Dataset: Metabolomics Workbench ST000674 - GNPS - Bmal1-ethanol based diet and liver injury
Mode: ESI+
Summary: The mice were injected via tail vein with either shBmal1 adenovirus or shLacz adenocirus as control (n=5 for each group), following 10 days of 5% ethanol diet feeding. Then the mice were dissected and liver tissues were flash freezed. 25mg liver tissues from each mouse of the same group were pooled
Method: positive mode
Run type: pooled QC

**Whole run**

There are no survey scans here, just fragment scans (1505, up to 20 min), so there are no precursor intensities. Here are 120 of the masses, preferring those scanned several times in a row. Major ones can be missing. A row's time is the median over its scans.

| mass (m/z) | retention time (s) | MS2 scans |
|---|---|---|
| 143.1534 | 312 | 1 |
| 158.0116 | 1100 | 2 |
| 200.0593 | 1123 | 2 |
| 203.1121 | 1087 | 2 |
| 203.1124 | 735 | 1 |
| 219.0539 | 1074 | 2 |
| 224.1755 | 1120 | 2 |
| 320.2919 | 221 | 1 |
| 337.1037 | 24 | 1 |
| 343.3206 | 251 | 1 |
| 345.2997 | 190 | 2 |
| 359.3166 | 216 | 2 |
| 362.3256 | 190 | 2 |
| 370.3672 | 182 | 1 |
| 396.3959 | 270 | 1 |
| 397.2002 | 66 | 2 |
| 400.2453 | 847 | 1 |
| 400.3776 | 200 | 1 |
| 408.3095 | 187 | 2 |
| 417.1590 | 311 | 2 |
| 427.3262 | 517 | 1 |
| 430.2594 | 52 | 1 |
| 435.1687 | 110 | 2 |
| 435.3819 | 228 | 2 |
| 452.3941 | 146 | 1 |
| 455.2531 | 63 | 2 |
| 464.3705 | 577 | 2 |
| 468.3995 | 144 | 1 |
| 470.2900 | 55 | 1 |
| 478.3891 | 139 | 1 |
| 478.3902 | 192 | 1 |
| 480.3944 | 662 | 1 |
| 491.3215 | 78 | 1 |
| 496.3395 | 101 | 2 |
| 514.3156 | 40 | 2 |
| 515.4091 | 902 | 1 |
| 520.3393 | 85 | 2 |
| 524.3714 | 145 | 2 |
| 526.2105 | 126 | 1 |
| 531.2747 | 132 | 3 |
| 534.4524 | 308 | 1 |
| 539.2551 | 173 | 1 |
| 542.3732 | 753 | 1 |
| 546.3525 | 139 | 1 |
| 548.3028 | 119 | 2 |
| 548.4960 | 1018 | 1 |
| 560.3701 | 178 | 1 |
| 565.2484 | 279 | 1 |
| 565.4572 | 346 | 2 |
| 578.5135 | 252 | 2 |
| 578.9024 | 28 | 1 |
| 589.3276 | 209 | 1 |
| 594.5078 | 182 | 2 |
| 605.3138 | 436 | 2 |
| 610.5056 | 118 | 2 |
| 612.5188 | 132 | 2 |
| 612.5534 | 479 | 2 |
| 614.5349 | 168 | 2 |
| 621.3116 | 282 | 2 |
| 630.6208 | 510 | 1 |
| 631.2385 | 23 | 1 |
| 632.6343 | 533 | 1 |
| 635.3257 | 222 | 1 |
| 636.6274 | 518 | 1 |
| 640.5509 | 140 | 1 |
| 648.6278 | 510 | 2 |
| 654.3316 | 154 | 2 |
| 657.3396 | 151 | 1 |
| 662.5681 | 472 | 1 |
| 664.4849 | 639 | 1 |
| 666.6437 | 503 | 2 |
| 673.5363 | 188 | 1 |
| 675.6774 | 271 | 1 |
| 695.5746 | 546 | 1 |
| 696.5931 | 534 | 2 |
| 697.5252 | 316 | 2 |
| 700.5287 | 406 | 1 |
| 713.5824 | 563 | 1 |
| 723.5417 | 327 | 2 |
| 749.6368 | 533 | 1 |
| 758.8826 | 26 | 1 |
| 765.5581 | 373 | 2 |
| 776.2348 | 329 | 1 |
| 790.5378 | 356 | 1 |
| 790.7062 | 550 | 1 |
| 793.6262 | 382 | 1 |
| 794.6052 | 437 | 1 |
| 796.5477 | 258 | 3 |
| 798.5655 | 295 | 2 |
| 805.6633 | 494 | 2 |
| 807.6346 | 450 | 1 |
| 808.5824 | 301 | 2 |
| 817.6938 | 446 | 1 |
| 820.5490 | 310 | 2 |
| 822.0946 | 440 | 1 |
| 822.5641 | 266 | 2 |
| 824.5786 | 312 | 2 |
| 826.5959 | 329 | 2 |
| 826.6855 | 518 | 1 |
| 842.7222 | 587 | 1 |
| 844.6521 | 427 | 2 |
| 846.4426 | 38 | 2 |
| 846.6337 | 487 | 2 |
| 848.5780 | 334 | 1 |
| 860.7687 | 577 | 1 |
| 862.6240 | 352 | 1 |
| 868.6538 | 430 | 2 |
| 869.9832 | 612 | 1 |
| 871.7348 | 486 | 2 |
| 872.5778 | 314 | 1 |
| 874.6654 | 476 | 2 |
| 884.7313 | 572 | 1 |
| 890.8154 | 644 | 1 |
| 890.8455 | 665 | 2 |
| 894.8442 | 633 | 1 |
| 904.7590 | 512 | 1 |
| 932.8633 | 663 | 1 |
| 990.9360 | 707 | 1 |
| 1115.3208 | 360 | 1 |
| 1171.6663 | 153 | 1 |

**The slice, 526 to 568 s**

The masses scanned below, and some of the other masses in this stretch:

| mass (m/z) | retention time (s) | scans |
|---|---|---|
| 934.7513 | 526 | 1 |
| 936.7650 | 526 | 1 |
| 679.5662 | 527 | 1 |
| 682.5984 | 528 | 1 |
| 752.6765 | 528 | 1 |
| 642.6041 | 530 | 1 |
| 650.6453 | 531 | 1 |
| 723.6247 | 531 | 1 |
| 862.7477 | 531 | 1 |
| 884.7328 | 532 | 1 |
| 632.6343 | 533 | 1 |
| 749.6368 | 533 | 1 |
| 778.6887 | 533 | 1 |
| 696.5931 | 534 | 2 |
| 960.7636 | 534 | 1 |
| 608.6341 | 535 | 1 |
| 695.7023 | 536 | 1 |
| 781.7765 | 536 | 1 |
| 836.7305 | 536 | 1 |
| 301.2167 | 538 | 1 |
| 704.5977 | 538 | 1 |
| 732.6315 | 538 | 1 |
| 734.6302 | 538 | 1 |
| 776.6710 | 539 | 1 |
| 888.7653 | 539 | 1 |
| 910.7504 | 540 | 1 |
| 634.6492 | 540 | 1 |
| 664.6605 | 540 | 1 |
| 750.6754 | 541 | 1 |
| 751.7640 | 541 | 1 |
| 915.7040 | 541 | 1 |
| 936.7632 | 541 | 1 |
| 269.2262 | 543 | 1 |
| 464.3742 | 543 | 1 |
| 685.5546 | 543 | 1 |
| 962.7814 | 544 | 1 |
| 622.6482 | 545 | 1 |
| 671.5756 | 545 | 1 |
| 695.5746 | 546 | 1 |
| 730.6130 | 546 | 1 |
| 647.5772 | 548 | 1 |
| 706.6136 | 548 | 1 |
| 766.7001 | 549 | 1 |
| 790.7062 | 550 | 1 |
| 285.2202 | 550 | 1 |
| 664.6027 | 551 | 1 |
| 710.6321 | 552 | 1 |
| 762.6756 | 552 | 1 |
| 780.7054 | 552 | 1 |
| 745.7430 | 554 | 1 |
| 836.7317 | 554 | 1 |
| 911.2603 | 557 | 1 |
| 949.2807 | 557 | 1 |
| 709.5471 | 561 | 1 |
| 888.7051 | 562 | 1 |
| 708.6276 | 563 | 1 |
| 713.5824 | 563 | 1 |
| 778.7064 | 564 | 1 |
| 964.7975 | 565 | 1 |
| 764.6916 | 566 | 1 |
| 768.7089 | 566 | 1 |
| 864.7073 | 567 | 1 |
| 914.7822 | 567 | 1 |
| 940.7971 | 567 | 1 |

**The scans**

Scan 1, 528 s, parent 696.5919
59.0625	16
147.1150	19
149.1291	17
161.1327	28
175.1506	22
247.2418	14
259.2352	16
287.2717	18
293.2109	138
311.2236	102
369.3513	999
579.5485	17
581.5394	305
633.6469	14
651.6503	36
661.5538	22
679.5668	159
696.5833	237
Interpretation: Ion formula C45H78NO4+; adduct and structure open. Estimated probability 0.99.
Fragment ions:
- 293.2109 C18H29O3+
- 311.2236 C18H31O4+
- 369.3513 C27H45+
- 679.5668 C45H75O4+ (loss of NH3)

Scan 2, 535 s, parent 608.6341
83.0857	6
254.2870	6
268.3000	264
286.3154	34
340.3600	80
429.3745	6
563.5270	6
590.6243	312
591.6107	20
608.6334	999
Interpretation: C40H82NO2+; most likely C40H81NO2 as [M+H]+. No structure assigned. Estimated probability 1.00. Likely class: Fatty Acyls.
Fragment ions:
- 268.3000 C18H38N+
- 590.6243 C40H80NO+ (loss of H2O)
- 591.6107 C40H79O2+ (loss of NH3)
- 608.6334 C40H82NO2+ precursor

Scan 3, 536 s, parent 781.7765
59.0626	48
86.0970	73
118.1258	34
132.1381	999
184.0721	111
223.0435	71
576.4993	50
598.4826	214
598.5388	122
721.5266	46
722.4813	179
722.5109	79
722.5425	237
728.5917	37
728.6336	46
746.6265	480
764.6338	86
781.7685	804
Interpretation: Low-mass fragments fit 132.1381 C7H18NO+, 86.0970 C5H12N+. Formula: undetermined. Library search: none.

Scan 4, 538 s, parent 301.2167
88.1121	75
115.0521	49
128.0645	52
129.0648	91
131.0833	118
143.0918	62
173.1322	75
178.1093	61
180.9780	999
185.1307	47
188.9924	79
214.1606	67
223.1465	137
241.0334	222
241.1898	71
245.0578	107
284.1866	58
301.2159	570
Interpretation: Best ion formula, uncertain: C20H29O2+. A better scan would help confirm this. Much of the strong signal is not assigned to this ion.

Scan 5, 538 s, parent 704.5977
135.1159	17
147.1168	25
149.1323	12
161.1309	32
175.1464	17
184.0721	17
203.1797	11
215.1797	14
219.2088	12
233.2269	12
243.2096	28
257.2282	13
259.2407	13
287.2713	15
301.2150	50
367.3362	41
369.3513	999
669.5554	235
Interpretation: Lipid CE 20:5;O (C47H74O3, [M+NH4]+); chains and positions are not fixed. Estimated probability 0.94.
Fragment ions:
- 301.2150 C20H29O2+
- 367.3362 C27H43+
- 369.3513 C27H45+

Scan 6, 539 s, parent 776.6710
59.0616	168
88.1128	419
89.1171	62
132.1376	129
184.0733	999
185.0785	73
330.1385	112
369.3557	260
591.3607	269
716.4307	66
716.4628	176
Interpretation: Low-mass fragments fit 132.1376 C7H18NO+, 88.1128 C5H14N+. Formula: undetermined. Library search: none.

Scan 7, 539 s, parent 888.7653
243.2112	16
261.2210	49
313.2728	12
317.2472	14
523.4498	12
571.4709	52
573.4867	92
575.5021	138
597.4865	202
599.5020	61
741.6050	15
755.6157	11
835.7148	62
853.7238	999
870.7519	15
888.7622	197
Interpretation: C55H102NO7+; most likely C55H98O7 as [M+NH4]+. No structure assigned. Estimated probability 0.99. Likely class: Glycerolipids.
Fragment ions:
- 261.2210 C18H29O+
- 571.4709 C37H63O4+
- 573.4867 C37H65O4+
- 575.5021 C37H67O4+
- 599.5020 C39H67O4+
- 835.7148 C55H95O5+ (loss of 2 H2O + NH3)
- 853.7238 C55H97O6+ (loss of H2O + NH3)
- 888.7622 C55H102NO7+ precursor

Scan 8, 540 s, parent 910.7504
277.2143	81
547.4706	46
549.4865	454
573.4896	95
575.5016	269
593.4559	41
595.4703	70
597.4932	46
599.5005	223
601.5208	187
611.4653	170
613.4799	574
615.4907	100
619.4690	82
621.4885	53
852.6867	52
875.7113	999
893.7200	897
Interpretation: Ion formula C55H101NNaO7+; adduct and structure open. This ion alone may not settle the call. Estimated probability 0.95.
Fragment ions:
- 277.2143 C16H30NaO2+
- 593.4559 C37H62NaO4+
- 595.4703 C37H64NaO4+
- 611.4653 C37H64NaO5+
- 621.4885 C39H66NaO4+
- 893.7200 C55H98NaO7+ (loss of NH3)

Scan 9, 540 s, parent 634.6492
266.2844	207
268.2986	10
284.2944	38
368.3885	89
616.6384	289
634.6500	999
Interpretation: Ion formula C42H84NO2+; adduct and structure open. Estimated probability 1.00.
Fragment ions:
- 266.2844 C18H36N+
- 284.2944 C18H38NO+
- 368.3885 C24H50NO+
- 616.6384 C42H82NO+ (loss of H2O)
- 634.6500 C42H84NO2+ precursor

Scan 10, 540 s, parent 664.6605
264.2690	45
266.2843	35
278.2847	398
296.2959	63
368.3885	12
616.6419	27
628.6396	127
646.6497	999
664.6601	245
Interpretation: C43H86NO3+; most likely C43H85NO3 as [M+H]+. No structure assigned. Estimated probability 0.99. Likely class: Sphingolipids.
Fragment ions:
- 264.2690 C18H34N+
- 278.2847 C19H36N+
- 296.2959 C19H38NO+
- 628.6396 C43H82NO+ (loss of 2 H2O)
- 646.6497 C43H84NO2+ (loss of H2O)
- 664.6601 C43H86NO3+ precursor

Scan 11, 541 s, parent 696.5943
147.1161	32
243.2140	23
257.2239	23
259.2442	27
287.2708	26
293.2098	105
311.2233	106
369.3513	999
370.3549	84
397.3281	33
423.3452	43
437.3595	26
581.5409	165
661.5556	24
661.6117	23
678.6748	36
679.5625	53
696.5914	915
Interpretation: C45H78NO4+; most likely C45H74O4 as [M+NH4]+. No structure assigned. Estimated probability 0.95. Likely class: Steroids and steroid derivatives.
Fragment ions:
- 293.2098 C18H29O3+
- 311.2233 C18H31O4+
- 369.3513 C27H45+
- 423.3452 C26H47O4+
- 679.5625 C45H75O4+ (loss of NH3)
- 696.5914 C45H78NO4+ precursor

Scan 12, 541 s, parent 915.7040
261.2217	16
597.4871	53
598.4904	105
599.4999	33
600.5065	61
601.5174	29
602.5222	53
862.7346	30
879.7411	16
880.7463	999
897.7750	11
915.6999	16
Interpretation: Elutes with scan 7, and the two masses fit one molecule, C55H98O7, as [M+NH4]+ there and [M+2Na-H]+ here. Without that clue: Ion formula C57H96NaO7+; adduct and structure open. This ion alone may not settle the call. Much of the strong signal is not assigned to this ion.

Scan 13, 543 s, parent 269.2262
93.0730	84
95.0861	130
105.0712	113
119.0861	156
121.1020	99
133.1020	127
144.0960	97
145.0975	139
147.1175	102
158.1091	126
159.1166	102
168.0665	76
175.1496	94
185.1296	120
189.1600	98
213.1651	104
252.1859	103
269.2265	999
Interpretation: Ion formula C20H29+; adduct and structure open.

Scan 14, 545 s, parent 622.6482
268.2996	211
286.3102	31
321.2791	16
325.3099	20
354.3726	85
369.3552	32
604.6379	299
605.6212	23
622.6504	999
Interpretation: C41H84NO2+; most likely C41H83NO2 as [M+H]+. No structure assigned. Estimated probability 0.97. Likely class: Fatty Acyls.
Fragment ions:
- 268.2996 C18H38N+
- 286.3102 C18H40NO+
- 325.3099 C21H41O2+
- 354.3726 C23H48NO+
- 604.6379 C41H82NO+ (loss of H2O)
- 605.6212 C41H81O2+ (loss of NH3)
- 622.6504 C41H84NO2+ precursor
Possible structures for C41H83NO2 [M+H]+ (probability):
- 0.19 CCCCCCCCCCCCCCCCCCCCCCC(=O)NC(C)C(O)CCCCCCCCCCCCCCC (in silico)
- 0.81 not listed

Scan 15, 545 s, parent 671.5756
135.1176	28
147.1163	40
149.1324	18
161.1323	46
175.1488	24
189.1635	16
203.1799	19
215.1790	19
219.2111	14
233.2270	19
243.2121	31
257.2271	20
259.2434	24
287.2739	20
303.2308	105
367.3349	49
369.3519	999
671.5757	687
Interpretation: Likely the lipid CE 20:5 (C47H74O2, [M+H]+). Estimated probability 0.75.
Fragment ions:
- 161.1323 C12H17+
- 303.2308 C20H31O2+
- 367.3349 C27H43+
- 369.3519 C27H45+
- 671.5757 C47H75O2+ precursor

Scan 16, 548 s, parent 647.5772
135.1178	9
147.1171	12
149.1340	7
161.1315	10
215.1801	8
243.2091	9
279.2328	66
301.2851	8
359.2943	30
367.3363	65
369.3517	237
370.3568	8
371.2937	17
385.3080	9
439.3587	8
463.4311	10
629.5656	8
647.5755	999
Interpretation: Ion formula C45H75O2+; adduct and structure open. Estimated probability 0.92. Likely class: Steroids and steroid derivatives.
Fragment ions:
- 147.1171 C11H15+
- 279.2328 C18H31O2+
- 359.2943 C24H39O2+
- 367.3363 C27H43+
- 369.3517 C27H45+
- 371.2937 C25H39O2+
- 463.4311 C34H55+
- 647.5755 C45H75O2+ precursor

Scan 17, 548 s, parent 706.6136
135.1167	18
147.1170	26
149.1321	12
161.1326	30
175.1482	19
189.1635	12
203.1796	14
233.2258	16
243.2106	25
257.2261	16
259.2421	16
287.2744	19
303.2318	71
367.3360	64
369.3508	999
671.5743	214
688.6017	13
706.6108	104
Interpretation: Lipid CE 20:4;O (C47H76O3, [M+NH4]+); chains and positions are not fixed. Estimated probability 0.99.
Fragment ions:
- 303.2318 C20H31O2+
- 367.3360 C27H43+
- 369.3508 C27H45+
- 671.5743 C47H75O2+ (loss of H2O + NH3)
- 706.6108 C47H80NO3+ precursor

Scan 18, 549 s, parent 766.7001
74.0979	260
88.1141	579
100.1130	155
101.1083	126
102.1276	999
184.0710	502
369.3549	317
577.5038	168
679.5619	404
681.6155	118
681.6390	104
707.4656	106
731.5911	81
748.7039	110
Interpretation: Low-mass fragments fit 102.1276 C6H16N+, 101.1083 C5H13N2+, 100.1130 C6H14N+. Formula: undetermined. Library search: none.

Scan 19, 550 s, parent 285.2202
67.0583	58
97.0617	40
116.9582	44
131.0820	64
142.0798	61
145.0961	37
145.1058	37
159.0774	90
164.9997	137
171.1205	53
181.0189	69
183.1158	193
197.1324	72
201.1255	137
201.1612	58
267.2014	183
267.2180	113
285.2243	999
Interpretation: Formula: undetermined. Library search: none.

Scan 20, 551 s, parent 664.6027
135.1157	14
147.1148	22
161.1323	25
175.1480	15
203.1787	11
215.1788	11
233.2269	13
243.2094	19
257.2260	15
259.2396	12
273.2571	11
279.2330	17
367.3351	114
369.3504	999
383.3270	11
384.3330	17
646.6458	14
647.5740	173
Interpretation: CE 18:3, C45H74O2, [M+NH4]+; cholesteryl ester by its class-specific fragments. The chain is known only by its carbons and double bonds.
Fragment ions:
- 367.3351 C27H43+
- 369.3504 C27H45+
- 647.5740 C45H75O2+ (loss of NH3)

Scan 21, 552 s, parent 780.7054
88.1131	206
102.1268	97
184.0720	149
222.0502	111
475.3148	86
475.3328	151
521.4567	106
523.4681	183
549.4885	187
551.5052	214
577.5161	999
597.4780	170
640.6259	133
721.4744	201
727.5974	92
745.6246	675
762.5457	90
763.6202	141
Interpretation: Ion formula C48H94NO6+; adduct and structure open. Estimated probability 0.94. Likely class: Glycerolipids.
Fragment ions:
- 521.4567 C33H61O4+
- 549.4885 C35H65O4+
- 551.5052 C35H67O4+
- 577.5161 C37H69O4+
- 640.6259 C40H82NO4+

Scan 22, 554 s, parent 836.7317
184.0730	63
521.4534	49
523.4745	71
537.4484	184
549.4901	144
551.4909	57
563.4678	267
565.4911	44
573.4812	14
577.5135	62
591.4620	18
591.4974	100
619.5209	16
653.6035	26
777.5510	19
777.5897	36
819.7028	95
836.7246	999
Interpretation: The ion is best explained as C51H98NO7+.
Fragment ions:
- 523.4745 C33H63O4+
- 537.4484 C33H61O5+
- 549.4901 C35H65O4+
- 563.4678 C35H63O5+
- 591.4974 C37H67O5+
- 819.7028 C51H95O7+ (loss of NH3)

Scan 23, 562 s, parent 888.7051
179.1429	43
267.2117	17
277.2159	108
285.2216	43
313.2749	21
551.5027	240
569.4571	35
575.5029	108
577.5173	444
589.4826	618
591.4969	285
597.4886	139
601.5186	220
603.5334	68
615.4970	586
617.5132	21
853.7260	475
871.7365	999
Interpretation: Ion formula C57H94NO6+; adduct and structure open. Estimated probability 0.98. Likely class: Glycerolipids.
Fragment ions:
- 179.1429 C12H19O+
- 277.2159 C18H29O2+
- 285.2216 C20H29O+
- 551.5027 C35H67O4+
- 575.5029 C37H67O4+
- 577.5173 C37H69O4+
- 589.4826 C37H65O5+
- 591.4969 C37H67O5+
- 597.4886 C39H65O4+
- 601.5186 C39H69O4+
- 603.5334 C39H71O4+
- 615.4970 C39H67O5+

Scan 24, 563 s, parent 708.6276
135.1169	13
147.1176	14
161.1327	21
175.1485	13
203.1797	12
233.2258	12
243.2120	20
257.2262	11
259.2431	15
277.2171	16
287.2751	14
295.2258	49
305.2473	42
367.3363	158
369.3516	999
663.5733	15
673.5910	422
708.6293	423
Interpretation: C47H82NO3+; most likely C47H78O3 as [M+NH4]+. No structure assigned. Estimated probability 0.99. Likely class: Steroids and steroid derivatives.
Fragment ions:
- 295.2258 C18H31O3+
- 305.2473 C20H33O2+
- 367.3363 C27H43+
- 369.3516 C27H45+
- 673.5910 C47H77O2+ (loss of H2O + NH3)
- 708.6293 C47H82NO3+ precursor

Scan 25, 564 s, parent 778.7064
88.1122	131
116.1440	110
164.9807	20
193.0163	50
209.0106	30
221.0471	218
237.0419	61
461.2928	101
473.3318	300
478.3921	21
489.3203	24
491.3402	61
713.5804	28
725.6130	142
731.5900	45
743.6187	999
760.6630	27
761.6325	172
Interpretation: Low-mass fragments fit 116.1440 C7H18N+, 88.1122 C5H14N+. Formula: undetermined. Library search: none.

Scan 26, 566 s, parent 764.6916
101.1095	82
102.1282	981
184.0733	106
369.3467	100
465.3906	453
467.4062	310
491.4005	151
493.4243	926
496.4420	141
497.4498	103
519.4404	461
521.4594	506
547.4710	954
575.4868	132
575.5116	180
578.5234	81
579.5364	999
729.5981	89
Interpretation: Low-mass fragments fit 102.1282 C6H16N+. Formula: undetermined. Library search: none.

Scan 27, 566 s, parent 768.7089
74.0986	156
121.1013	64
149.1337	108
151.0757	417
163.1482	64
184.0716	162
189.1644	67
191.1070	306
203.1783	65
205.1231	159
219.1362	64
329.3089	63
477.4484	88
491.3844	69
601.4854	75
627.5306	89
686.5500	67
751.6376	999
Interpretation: Low-mass fragments fit 163.1482 C12H19+, 149.1337 C11H17+, 121.1013 C9H13+. Formula: undetermined. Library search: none.

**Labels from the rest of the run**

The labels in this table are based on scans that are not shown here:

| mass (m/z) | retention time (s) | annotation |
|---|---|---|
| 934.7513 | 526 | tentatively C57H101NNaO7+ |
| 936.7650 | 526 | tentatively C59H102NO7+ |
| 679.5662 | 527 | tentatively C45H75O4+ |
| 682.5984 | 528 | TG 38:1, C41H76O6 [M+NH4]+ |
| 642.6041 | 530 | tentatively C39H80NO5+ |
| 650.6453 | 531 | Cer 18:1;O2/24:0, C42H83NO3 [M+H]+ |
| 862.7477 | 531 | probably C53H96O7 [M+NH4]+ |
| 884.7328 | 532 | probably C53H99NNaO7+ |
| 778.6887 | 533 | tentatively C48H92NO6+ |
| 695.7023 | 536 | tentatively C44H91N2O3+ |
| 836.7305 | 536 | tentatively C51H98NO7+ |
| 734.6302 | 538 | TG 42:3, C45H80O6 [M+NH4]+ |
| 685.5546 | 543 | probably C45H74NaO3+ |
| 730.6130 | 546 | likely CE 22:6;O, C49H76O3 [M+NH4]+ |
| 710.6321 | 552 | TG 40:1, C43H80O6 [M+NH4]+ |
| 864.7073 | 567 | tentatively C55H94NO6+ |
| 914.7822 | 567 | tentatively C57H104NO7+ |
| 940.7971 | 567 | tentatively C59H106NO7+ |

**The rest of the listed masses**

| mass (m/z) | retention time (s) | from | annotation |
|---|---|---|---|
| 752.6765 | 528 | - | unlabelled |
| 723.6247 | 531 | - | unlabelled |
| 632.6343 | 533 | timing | probably [M+H-H2O]+ of the molecule that gives 650.6453 (Cer 18:1;O2/24:0) |
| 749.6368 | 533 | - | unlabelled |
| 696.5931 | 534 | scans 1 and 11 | probably C45H74O4 [M+NH4]+ |
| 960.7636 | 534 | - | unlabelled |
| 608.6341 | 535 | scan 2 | probably C40H81NO2 [M+H]+ |
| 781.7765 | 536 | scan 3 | unlabelled |
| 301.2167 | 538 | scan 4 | tentatively C20H29O2+ (the spectrum may be mixed) |
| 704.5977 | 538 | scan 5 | CE 20:5;O, C47H74O3 [M+NH4]+ |
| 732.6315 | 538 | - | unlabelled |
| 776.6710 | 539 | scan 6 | unlabelled |
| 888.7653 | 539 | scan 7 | probably C55H98O7 [M+NH4]+ |
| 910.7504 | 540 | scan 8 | probably C55H101NNaO7+ |
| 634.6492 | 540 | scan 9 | C42H84NO2+ |
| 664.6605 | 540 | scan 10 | probably C43H85NO3 [M+H]+ |
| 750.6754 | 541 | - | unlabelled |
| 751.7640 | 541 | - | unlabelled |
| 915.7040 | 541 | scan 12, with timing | probably C57H96NaO7+ (the spectrum may be mixed), though it may just be [M+2Na-H]+ of the molecule that gives 888.7653 (C55H98O7) |
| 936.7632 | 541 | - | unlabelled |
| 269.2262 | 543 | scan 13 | probably C20H29+ |
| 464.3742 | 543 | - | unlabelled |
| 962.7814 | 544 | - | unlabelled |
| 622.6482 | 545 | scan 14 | probably C41H83NO2 [M+H]+ |
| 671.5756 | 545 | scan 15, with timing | likely CE 20:5, C47H74O2 [M+H]+, though it may just be [M+H-H2O]+ of the molecule that gives 706.6136 (CE 20:4;O) |
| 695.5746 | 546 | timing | probably [M+H-H2O]+ of the molecule that gives 730.6130 (likely CE 22:6;O) |
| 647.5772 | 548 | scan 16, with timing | probably [M+H]+ of the molecule that gives 664.6027 (CE 18:3) |
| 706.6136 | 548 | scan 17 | CE 20:4;O, C47H76O3 [M+NH4]+ |
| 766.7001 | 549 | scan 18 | unlabelled |
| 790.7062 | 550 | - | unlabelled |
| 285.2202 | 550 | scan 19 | unlabelled |
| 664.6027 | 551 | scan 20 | CE 18:3, C45H74O2 [M+NH4]+ |
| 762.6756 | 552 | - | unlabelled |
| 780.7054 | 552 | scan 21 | C48H94NO6+ |
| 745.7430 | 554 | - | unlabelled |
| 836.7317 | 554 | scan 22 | C51H98NO7+ |
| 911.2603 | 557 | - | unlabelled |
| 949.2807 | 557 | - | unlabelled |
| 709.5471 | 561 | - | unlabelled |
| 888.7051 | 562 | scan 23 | C57H94NO6+ |
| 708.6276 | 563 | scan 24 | probably C47H78O3 [M+NH4]+ |
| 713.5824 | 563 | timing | probably [M+Na]+ of the molecule that gives 708.6276 (C47H78O3) |
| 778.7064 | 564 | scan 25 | unlabelled |
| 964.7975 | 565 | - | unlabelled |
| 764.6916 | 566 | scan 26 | unlabelled |
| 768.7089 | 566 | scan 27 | unlabelled |

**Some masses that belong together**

- At 531 s, 2 masses probably come from one molecule, Cer 18:1;O2/24:0 (C42H83NO3): 650.6453 [M+H]+ and 632.6343 [M+H-H2O]+.
- At 546 s, 2 masses probably come from one molecule, likely CE 22:6;O (C49H76O3): 730.6130 [M+NH4]+ and 695.5746 [M+H-H2O]+.
- At 551 s, 2 masses probably come from one molecule, CE 18:3 (C45H74O2): 664.6027 [M+NH4]+ and 647.5772 [M+H]+.
- At 563 s, 2 masses probably come from one molecule, C47H78O3: 708.6276 [M+NH4]+ and 713.5824 [M+Na]+.